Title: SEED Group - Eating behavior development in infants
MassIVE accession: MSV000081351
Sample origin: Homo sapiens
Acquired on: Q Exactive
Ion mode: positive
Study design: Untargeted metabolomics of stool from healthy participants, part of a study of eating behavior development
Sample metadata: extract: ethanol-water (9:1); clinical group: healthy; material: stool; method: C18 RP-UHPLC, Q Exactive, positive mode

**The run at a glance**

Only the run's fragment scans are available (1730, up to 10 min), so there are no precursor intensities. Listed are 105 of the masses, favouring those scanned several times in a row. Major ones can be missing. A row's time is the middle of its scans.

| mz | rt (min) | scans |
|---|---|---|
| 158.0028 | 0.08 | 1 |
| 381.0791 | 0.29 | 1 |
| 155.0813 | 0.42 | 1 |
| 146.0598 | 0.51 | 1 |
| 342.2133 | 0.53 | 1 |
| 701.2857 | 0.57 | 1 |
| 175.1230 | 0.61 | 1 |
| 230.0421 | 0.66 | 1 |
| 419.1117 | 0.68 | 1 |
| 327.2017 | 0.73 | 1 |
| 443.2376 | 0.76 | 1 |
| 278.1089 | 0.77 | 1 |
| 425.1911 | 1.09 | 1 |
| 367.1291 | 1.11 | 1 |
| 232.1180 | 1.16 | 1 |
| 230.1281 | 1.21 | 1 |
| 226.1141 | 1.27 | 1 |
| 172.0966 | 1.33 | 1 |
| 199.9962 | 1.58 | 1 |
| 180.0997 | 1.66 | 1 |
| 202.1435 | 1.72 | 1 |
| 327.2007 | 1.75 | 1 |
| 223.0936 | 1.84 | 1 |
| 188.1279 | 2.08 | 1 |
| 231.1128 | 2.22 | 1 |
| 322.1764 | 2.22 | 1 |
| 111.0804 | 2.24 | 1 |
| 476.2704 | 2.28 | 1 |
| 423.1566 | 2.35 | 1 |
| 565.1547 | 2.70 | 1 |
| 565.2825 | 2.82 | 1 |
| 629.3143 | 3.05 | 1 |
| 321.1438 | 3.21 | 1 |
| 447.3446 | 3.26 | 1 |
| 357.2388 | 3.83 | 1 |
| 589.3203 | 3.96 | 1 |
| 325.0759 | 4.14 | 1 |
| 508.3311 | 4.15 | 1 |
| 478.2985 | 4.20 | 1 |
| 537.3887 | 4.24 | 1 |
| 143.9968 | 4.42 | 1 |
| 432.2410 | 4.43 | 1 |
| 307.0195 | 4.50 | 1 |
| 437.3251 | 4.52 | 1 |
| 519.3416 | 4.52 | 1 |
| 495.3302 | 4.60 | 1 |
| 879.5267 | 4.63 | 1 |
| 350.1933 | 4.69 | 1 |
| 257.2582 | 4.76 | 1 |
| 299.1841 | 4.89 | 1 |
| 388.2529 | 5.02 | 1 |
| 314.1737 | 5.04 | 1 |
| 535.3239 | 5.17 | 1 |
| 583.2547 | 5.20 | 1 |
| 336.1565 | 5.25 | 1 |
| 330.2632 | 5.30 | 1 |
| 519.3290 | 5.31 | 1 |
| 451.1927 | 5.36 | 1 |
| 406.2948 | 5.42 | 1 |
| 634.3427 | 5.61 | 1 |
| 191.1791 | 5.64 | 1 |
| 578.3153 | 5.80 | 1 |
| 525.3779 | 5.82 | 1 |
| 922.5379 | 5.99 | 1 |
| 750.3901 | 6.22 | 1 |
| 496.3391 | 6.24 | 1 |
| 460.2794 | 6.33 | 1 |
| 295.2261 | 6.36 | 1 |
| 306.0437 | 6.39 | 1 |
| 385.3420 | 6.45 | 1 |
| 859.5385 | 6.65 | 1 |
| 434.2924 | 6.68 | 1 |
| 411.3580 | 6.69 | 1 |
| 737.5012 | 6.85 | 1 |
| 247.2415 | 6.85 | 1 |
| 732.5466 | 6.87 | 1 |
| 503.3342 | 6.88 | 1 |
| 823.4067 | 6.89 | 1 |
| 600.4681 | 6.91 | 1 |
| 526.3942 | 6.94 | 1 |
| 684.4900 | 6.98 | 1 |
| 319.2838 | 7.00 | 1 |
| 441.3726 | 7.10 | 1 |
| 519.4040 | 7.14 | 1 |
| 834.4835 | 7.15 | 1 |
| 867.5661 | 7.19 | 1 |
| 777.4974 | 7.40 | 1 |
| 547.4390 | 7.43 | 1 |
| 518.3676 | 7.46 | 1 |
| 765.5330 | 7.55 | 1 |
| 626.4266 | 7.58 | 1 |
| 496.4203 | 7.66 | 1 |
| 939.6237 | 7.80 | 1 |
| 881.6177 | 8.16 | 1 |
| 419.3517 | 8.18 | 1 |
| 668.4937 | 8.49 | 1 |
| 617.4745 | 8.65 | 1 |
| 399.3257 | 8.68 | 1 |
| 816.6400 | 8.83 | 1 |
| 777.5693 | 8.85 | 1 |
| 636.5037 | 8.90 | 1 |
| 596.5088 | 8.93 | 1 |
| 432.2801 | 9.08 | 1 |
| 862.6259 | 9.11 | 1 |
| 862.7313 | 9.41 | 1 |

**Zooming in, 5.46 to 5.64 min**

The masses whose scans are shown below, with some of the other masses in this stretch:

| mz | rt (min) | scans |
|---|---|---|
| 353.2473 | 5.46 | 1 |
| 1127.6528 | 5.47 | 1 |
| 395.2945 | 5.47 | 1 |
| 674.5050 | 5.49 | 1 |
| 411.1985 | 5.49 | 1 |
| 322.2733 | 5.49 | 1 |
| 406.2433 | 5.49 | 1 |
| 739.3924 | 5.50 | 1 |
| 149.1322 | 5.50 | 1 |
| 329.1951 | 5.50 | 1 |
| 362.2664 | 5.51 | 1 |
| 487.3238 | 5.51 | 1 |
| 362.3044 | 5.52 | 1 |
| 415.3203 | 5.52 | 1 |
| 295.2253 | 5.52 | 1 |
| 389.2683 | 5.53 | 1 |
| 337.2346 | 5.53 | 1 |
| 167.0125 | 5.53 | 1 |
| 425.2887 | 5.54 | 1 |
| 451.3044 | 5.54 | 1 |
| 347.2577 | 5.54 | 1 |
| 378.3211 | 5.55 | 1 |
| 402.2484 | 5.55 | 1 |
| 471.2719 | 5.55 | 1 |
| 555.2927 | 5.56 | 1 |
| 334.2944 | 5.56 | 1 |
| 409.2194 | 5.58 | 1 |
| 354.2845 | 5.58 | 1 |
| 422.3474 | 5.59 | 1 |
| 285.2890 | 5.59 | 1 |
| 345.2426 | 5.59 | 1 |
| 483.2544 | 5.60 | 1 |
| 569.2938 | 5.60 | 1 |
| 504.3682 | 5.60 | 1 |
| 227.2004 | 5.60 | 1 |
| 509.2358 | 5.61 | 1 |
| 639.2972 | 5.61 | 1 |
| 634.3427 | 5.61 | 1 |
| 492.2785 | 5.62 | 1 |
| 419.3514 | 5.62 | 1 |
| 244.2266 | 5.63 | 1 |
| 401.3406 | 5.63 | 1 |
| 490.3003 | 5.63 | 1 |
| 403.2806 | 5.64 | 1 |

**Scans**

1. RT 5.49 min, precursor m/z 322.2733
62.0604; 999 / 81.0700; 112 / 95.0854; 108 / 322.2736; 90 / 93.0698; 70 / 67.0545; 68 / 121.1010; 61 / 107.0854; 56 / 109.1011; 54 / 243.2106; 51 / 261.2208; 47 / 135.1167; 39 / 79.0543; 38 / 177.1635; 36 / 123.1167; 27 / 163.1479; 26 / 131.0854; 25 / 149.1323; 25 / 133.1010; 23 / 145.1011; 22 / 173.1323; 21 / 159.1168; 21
Tentatively the lipid NAE 18:3 (C20H35NO2, [M+H]+).
Assigned peaks: 62.0604 C2H8NO+; 67.0545 C5H7+; 81.0700 C6H9+; 93.0698 C7H9+; 95.0854 C7H11+; 107.0854 C8H11+; 109.1011 C8H13+; 243.2106 C18H27+; 261.2208 C18H29O+; 322.2736 C20H36NO2+ (precursor)

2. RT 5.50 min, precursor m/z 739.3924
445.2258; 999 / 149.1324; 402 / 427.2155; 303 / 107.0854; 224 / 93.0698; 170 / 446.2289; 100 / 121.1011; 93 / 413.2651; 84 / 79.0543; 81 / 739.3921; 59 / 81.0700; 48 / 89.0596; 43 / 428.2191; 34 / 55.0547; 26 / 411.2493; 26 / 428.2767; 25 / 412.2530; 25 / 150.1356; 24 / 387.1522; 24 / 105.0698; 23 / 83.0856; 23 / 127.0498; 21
Low-mass fragments fit 149.1324 C11H17+, 107.0854 C8H11+, 93.0698 C7H9+, 79.0543 C6H7+.

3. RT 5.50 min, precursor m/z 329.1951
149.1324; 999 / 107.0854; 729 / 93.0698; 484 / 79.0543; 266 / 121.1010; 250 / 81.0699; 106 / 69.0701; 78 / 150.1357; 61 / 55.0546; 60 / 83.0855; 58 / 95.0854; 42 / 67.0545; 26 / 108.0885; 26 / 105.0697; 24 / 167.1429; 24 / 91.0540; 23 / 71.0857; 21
C17H29O6+; most likely C17H28O6 as [M+H]+. No structure assigned. Class: Carboxylic acids and derivatives.
Assigned peaks: 55.0546 C4H7+; 69.0701 C5H9+; 79.0543 C6H7+; 81.0699 C6H9+; 83.0855 C6H11+; 93.0698 C7H9+; 95.0854 C7H11+; 107.0854 C8H11+; 149.1324 C11H17+

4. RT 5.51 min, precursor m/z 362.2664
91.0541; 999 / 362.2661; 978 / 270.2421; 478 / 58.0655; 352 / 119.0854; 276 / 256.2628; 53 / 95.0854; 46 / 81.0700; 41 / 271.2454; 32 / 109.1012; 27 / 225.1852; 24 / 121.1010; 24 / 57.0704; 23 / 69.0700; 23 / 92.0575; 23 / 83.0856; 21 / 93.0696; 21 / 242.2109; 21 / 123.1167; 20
Low-mass fragments fit 119.0854 C9H11+, 91.0541 C7H7+, 58.0655 C3H8N+. Possible markers: 91.0541 (benzyl or tropylium).

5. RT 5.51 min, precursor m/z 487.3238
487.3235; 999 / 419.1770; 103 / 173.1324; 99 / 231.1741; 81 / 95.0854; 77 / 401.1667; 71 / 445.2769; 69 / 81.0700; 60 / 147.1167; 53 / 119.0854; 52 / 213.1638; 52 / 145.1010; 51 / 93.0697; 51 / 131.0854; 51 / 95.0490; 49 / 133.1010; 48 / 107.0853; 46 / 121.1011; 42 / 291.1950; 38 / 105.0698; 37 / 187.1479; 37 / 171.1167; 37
C24H48NaO8+; most likely C24H48O8 as [M+Na]+. No structure assigned. This ion alone may not settle the call.
Assigned peaks: 81.0700 C6H9+; 93.0697 C7H9+; 95.0490 C6H7O+; 95.0854 C7H11+; 105.0698 C8H9+; 107.0853 C8H11+; 119.0854 C9H11+; 131.0854 C10H11+; 145.1010 C11H13+; 147.1167 C11H15+; 171.1167 C13H15+; 173.1324 C13H17+; 187.1479 C14H19+; 213.1638 C16H21+; 231.1741 C16H23O+; 445.2769 C21H42NaO8+; 487.3235 C24H48NaO8+ (precursor)

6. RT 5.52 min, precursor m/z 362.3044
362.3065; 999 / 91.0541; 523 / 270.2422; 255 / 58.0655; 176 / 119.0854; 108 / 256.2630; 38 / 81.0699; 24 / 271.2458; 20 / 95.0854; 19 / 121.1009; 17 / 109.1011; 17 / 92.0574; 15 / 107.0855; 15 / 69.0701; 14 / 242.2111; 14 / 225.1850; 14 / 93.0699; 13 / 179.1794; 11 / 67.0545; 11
Tentatively C[N+](C)(CCCCCCCCCCCCCC(=O)O)Cc1ccccc1 or a related isomer (C23H40NO2, [M]+).
Assigned peaks: 58.0655 C3H8N+; 81.0699 C6H9+; 91.0541 C7H7+; 119.0854 C9H11+; 256.2630 C16H34NO+; 270.2422 C16H32NO2+; 362.3065 C23H40NO2+ (precursor)

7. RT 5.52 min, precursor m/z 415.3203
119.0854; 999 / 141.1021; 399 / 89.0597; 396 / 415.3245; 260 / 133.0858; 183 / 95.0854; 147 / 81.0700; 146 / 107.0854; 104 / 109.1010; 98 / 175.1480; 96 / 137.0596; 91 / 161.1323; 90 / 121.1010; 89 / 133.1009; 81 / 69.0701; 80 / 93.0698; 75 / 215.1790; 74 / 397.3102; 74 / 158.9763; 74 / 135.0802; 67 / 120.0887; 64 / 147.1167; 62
C27H43O3+; most likely C27H42O3 as [M+H]+. No structure assigned.
Assigned peaks: 69.0701 C5H9+; 81.0700 C6H9+; 93.0698 C7H9+; 95.0854 C7H11+; 107.0854 C8H11+; 109.1010 C8H13+; 119.0854 C9H11+; 135.0802 C9H11O+; 137.0596 C8H9O2+; 147.1167 C11H15+; 161.1323 C12H17+; 175.1480 C13H19+; 215.1790 C16H23+; 397.3102 C27H41O2+; 415.3245 C27H43O3+ (precursor)

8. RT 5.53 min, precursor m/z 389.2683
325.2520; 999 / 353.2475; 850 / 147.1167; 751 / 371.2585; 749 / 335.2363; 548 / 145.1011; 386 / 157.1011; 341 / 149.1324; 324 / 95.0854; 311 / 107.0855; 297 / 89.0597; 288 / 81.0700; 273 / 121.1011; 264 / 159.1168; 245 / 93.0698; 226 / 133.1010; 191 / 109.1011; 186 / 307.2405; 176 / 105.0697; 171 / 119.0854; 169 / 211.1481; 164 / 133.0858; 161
C24H37O4+; most likely C24H36O4 as [M+H]+. No structure assigned. Class: Steroids and steroid derivatives.
Assigned peaks: 81.0700 C6H9+; 93.0698 C7H9+; 95.0854 C7H11+; 105.0697 C8H9+; 107.0855 C8H11+; 109.1011 C8H13+; 119.0854 C9H11+; 145.1011 C11H13+; 147.1167 C11H15+; 149.1324 C11H17+; 157.1011 C12H13+; 159.1168 C12H15+; 211.1481 C16H19+; 307.2405 C23H31+; 325.2520 C23H33O+; 335.2363 C24H31O+; 353.2475 C24H33O2+; 371.2585 C24H35O3+
Chance of each structure for C24H36O4 [M+H]+: 3,12-Diketocholanic acid, CC(CCC(=O)O)C1CCC2C3CCC4CC(=O)CCC4(C)C3CC(=O)C12C 0.48; 7,12-Dioxo-5beta-cholan-24-oic acid, CC(CCC(=O)O)C1CCC2C3C(=O)CC4CCCCC4(C)C3CC(=O)C12C 0.04; CC(CCC(=O)O)C1CCC2C3CCC4CCCC(=O)C4(C)C3CC(=O)C12C 0.04; 3,7-Diketocholanic acid, CC(CCC(=O)O)C1CCC2C3C(=O)CC4CC(=O)CCC4(C)C3CCC12C 0.03; other 0.41

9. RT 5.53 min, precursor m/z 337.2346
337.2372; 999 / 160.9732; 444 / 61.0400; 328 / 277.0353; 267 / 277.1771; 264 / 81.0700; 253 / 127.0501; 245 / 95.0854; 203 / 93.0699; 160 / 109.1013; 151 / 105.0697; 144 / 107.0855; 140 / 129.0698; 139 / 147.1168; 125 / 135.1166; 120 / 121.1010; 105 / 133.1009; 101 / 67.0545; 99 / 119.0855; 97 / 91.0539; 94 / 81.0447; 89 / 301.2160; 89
Low-mass fragments fit 135.1166 C10H15+, 129.0698 C10H9+, 127.0501 C5H7N2O2+, 119.0855 C9H11+, 109.1013 C8H13+, 107.0855 C8H11+, 105.0697 C8H9+, 95.0854 C7H11+, 93.0699 C7H9+, 91.0539 C7H7+, 81.0700 C6H9+, 81.0447 C4H5N2+, 67.0545 C5H7+. Possible markers: 91.0539 (benzyl or tropylium).

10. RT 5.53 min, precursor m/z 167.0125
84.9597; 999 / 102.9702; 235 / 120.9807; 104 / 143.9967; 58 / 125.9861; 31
Reads as inorganic or metal-containing ion.

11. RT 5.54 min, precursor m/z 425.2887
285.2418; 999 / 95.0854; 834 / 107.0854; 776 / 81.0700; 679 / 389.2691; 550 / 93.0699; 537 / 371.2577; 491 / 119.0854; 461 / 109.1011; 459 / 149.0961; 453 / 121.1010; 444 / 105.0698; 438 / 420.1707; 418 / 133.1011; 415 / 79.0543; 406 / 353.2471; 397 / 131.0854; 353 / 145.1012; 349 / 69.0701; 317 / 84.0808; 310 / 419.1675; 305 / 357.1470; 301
Mass differences fit 2 H2O to 389.2691, 3 H2O to 371.2577. Low-mass fragments fit 149.0961 C10H13O+, 145.1012 C11H13+, 131.0854 C10H11+, 119.0854 C9H11+, 109.1011 C8H13+, 107.0854 C8H11+, 105.0698 C8H9+, 95.0854 C7H11+, 93.0699 C7H9+, 84.0808 C5H10N+, 81.0700 C6H9+, 79.0543 C6H7+, 69.0701 C5H9+. Possible markers: 84.0808 (lysine or pipecolate immonium).

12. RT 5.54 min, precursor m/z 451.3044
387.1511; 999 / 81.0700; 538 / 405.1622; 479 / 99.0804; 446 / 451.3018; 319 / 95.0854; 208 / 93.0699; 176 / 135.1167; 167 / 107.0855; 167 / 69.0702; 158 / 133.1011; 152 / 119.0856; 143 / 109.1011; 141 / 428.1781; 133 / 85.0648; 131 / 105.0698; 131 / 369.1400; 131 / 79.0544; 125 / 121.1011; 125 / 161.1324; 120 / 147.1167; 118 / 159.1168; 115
Ion formula C26H43O6+; adduct and structure open.
Assigned peaks: 69.0702 C5H9+; 79.0544 C6H7+; 81.0700 C6H9+; 85.0648 C5H9O+; 93.0699 C7H9+; 95.0854 C7H11+; 99.0804 C6H11O+; 105.0698 C8H9+; 107.0855 C8H11+; 109.1011 C8H13+; 119.0856 C9H11+; 135.1167 C10H15+; 147.1167 C11H15+; 159.1168 C12H15+; 161.1324 C12H17+; 451.3018 C26H43O6+ (precursor)

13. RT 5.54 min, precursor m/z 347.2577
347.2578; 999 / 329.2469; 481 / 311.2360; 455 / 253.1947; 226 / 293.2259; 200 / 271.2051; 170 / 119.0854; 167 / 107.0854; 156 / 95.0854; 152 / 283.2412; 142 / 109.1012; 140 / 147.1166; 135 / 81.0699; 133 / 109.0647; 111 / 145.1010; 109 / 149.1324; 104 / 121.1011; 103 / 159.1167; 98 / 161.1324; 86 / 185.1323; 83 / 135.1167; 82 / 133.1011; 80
Ion formula C22H35O3+; adduct and structure open.
Assigned peaks: 81.0699 C6H9+; 95.0854 C7H11+; 107.0854 C8H11+; 109.0647 C7H9O+; 109.1012 C8H13+; 119.0854 C9H11+; 135.1167 C10H15+; 145.1010 C11H13+; 147.1166 C11H15+; 149.1324 C11H17+; 159.1167 C12H15+; 161.1324 C12H17+; 185.1323 C14H17+; 253.1947 C19H25+; 271.2051 C19H27O+; 283.2412 C21H31+; 293.2259 C22H29+; 311.2360 C22H31O+; 329.2469 C22H33O2+; 347.2578 C22H35O3+ (precursor)

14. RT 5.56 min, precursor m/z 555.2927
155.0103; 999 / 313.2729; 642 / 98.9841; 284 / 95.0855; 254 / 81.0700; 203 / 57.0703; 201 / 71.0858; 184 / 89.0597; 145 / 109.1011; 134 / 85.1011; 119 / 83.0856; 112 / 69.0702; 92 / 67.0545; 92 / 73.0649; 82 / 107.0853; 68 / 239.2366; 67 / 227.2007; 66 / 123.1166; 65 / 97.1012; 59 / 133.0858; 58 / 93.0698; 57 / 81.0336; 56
Probably LPI 16:0, C25H49O12P, as [M+H-H2O]+.
Assigned peaks: 57.0703 C4H9+; 67.0545 C5H7+; 69.0702 C5H9+; 71.0858 C5H11+; 73.0649 C4H9O+; 81.0336 C5H5O+; 81.0700 C6H9+; 83.0856 C6H11+; 85.1011 C6H13+; 89.0597 C4H9O2+; 93.0698 C7H9+; 95.0855 C7H11+; 97.1012 C7H13+; 98.9841 H4O4P+; 107.0853 C8H11+; 109.1011 C8H13+; 123.1166 C9H15+; 155.0103 C3H8O5P+; 227.2007 C14H27O2+; 239.2366 C16H31O+; 313.2729 C19H37O3+

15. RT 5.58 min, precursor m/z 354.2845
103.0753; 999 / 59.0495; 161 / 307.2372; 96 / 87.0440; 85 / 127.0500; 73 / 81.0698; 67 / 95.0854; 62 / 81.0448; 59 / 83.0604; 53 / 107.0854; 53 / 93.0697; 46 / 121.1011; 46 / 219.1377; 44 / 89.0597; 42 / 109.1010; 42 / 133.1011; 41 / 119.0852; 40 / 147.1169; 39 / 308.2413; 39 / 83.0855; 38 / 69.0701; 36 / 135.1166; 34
C17H40NO6+; most likely C17H36O6 as [M+NH4]+. No structure assigned. Class: Organooxygen compounds. A better scan would help confirm this.
Assigned peaks: 59.0495 C3H7O+; 81.0698 C6H9+; 87.0440 C4H7O2+; 89.0597 C4H9O2+; 93.0697 C7H9+; 95.0854 C7H11+; 103.0753 C5H11O2+; 107.0854 C8H11+; 109.1010 C8H13+; 119.0852 C9H11+
Chance of each structure for C17H36O6 [M+NH4]+: CCCCCCOCCOCCOCCOCCOCCOC 0.11; other 0.89

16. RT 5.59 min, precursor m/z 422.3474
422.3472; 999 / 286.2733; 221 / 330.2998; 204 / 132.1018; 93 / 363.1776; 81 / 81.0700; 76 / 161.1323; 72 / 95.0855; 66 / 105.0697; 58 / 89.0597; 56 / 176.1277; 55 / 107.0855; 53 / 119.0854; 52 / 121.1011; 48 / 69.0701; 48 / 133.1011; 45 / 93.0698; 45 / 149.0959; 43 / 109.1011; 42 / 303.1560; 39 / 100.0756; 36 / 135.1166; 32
C22H48NO6+; most likely C22H48NO6 as [M]+. No structure assigned. A better scan would help confirm this.
Assigned peaks: 69.0701 C5H9+; 81.0700 C6H9+; 93.0698 C7H9+; 95.0855 C7H11+; 100.0756 C5H10NO+; 105.0697 C8H9+; 107.0855 C8H11+; 109.1011 C8H13+; 119.0854 C9H11+; 132.1018 C6H14NO2+; 135.1166 C10H15+; 149.0959 C10H13O+; 161.1323 C12H17+; 176.1277 C8H18NO3+; 286.2733 C17H36NO2+; 330.2998 C19H40NO3+; 422.3472 C22H48NO6+ (precursor)

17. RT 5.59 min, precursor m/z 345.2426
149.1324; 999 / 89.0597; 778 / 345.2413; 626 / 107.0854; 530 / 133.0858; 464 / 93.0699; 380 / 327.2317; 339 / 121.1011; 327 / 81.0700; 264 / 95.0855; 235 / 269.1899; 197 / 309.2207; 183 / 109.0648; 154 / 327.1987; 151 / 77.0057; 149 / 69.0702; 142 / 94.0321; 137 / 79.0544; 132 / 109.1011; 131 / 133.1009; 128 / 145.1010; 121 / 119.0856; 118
Best ion formula, uncertain: C22H33O3+.
Assigned peaks: 69.0702 C5H9+; 79.0544 C6H7+; 81.0700 C6H9+; 93.0699 C7H9+; 95.0855 C7H11+; 107.0854 C8H11+; 109.0648 C7H9O+; 109.1011 C8H13+; 119.0856 C9H11+; 145.1010 C11H13+; 149.1324 C11H17+; 269.1899 C19H25O+; 309.2207 C22H29O+; 327.2317 C22H31O2+; 345.2413 C22H33O3+ (precursor)

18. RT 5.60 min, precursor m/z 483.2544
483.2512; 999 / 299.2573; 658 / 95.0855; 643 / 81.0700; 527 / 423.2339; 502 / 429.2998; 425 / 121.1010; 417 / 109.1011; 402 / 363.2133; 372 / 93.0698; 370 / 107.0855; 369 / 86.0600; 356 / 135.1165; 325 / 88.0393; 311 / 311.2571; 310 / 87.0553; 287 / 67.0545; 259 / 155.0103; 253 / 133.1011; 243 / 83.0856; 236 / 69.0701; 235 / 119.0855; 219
Formula candidates: C20H39N2O11+, score 0.61. If C20H39N2O11+: fragments: 423.2339 C18H35N2O9+, 363.2133 C16H31N2O7+, 311.2571 C19H35O3+, 299.2573 C18H35O3+, 135.1165 C10H15+, 119.0855 C9H11+, 109.1011 C8H13+, 107.0855 C8H11+, 95.0855 C7H11+, 93.0698 C7H9+, 88.0393 C3H6NO2+, 87.0553 C3H7N2O+, 86.0600 C4H8NO+, 83.0856 C6H11+, 81.0700 C6H9+, 69.0701 C5H9+, 67.0545 C5H7+. Mass differences fit C2H4O2 to 423.2339.

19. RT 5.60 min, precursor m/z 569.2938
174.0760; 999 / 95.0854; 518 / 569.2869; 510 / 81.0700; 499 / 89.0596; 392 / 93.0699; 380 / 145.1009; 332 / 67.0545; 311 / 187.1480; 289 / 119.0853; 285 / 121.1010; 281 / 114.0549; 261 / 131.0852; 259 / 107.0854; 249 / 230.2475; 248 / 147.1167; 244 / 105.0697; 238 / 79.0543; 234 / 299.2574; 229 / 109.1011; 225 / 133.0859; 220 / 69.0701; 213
Low-mass fragments fit 147.1167 C11H15+, 145.1009 C11H13+, 131.0852 C10H11+, 119.0853 C9H11+, 114.0549 C5H8NO2+, 109.1011 C8H13+, 107.0854 C8H11+, 105.0697 C8H9+, 95.0854 C7H11+, 93.0699 C7H9+, 89.0596 C4H9O2+, 81.0700 C6H9+, 79.0543 C6H7+, 69.0701 C5H9+, 67.0545 C5H7+. Possible markers: 89.0596 (polyethylene glycol unit).

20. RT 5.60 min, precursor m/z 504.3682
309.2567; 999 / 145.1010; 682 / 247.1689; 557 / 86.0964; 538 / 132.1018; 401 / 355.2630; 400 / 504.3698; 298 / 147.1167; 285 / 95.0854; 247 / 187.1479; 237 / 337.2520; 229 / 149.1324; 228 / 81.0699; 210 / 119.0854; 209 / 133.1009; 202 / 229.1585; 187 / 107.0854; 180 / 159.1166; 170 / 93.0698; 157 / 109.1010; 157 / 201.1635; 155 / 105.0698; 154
Ion formula C30H50NO5+; adduct and structure open. Class: Steroids and steroid derivatives.
Assigned peaks: 81.0699 C6H9+; 86.0964 C5H12N+; 93.0698 C7H9+; 95.0854 C7H11+; 105.0698 C8H9+; 107.0854 C8H11+; 109.1010 C8H13+; 119.0854 C9H11+; 132.1018 C6H14NO2+; 145.1010 C11H13+; 147.1167 C11H15+; 149.1324 C11H17+; 159.1166 C12H15+; 187.1479 C14H19+; 201.1635 C15H21+; 229.1585 C16H21O+; 247.1689 C16H23O2+; 309.2567 C23H33+; 355.2630 C24H35O2+; 504.3698 C30H50NO5+ (precursor)

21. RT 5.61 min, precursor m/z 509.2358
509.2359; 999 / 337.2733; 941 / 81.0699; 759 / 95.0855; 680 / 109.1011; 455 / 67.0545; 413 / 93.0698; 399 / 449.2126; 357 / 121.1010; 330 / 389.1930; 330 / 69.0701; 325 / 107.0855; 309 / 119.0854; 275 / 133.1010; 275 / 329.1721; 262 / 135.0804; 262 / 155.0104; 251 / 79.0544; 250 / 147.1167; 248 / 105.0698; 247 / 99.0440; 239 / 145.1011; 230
Best ion formula, uncertain: C24H38NaO10+.
Assigned peaks: 67.0545 C5H7+; 69.0701 C5H9+; 79.0544 C6H7+; 81.0699 C6H9+; 93.0698 C7H9+; 95.0855 C7H11+; 99.0440 C5H7O2+; 105.0698 C8H9+; 107.0855 C8H11+; 109.1011 C8H13+; 119.0854 C9H11+; 135.0804 C9H11O+; 145.1011 C11H13+; 147.1167 C11H15+; 329.1721 C18H26NaO4+; 337.2733 C21H37O3+; 389.1930 C20H30NaO6+; 449.2126 C22H34NaO8+; 509.2359 C24H38NaO10+ (precursor)

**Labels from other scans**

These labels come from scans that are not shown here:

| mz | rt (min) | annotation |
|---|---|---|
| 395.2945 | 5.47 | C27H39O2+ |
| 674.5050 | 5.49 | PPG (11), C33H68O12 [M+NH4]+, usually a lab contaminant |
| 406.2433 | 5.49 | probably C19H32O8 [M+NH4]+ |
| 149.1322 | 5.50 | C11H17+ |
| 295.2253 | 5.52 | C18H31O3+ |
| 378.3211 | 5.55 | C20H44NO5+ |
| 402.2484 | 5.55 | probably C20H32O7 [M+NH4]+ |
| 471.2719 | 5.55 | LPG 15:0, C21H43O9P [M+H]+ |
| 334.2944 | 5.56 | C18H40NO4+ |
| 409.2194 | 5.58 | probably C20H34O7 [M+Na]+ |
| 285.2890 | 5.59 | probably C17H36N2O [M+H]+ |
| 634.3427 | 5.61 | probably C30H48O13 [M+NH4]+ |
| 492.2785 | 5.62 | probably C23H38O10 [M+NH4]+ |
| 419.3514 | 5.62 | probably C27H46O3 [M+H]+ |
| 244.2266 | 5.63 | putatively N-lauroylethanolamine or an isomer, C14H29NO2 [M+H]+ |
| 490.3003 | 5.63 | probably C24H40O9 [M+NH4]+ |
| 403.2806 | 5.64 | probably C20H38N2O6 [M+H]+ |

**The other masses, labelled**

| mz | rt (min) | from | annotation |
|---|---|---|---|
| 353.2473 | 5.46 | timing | probably [M+H-2H2O]+ of the molecule that gives 389.2683 (C24H36O4) |
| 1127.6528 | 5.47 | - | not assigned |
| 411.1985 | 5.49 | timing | probably [M+Na]+ of the molecule that gives 406.2433 (C19H32O8) |
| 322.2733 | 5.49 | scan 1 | tentatively NAE 18:3, C20H35NO2 [M+H]+ |
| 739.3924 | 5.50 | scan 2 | not assigned |
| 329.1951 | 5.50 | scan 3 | probably C17H28O6 [M+H]+ |
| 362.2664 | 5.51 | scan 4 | not assigned |
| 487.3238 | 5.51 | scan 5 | probably C24H48O8 [M+Na]+ |
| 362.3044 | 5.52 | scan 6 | tentatively C[N+](C)(CCCCCCCCCCCCCC(=O)O)Cc1ccccc1 or an isomer, C23H40NO2 [M]+ |
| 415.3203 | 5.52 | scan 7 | probably C27H42O3 [M+H]+ |
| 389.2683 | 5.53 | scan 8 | probably C24H36O4 [M+H]+ |
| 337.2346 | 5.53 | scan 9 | not assigned |
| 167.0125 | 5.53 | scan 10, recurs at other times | probably an inorganic or metal-containing ion (perhaps background, or a peak's tail) |
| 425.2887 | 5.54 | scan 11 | not assigned |
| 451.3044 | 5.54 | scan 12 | C26H43O6+ |
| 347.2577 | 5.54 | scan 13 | C22H35O3+ |
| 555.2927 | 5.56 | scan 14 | likely LPI 16:0, C25H49O12P [M+H-H2O]+ |
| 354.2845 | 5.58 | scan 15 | probably C17H36O6 [M+NH4]+ |
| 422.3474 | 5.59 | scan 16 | probably C22H48NO6 [M]+ |
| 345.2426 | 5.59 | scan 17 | tentatively C22H33O3+ |
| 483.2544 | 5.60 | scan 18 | not assigned |
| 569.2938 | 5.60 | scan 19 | not assigned |
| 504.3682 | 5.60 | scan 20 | C30H50NO5+ |
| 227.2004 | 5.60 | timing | probably [M+H-NH3]+ of the molecule that gives 244.2266 (putatively N-lauroylethanolamine or an isomer) |
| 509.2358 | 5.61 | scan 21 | tentatively C24H38NaO10+ |
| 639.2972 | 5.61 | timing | probably [M+Na]+ of the molecule that gives 634.3427 (C30H48O13) |
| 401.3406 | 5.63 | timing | probably [M+H-H2O]+ of the molecule that gives 419.3514 (C27H46O3) |

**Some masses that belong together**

- At 5.49 min, 2 masses probably come from one molecule, C19H32O8: 406.2433 [M+NH4]+ and 411.1985 [M+Na]+.
- At 5.53 min, 2 masses probably come from one molecule, C24H36O4: 389.2683 [M+H]+ and 353.2473 [M+H-2H2O]+.
- At 5.61 min, 2 masses probably come from one molecule, C30H48O13: 634.3427 [M+NH4]+ and 639.2972 [M+Na]+.
- At 5.62 min, 2 masses probably come from one molecule, C27H46O3: 419.3514 [M+H]+ and 401.3406 [M+H-H2O]+.
- At 5.63 min, 2 masses probably come from one molecule, putatively N-lauroylethanolamine or an isomer (C14H29NO2): 244.2266 [M+H]+ and 227.2004 [M+H-NH3]+.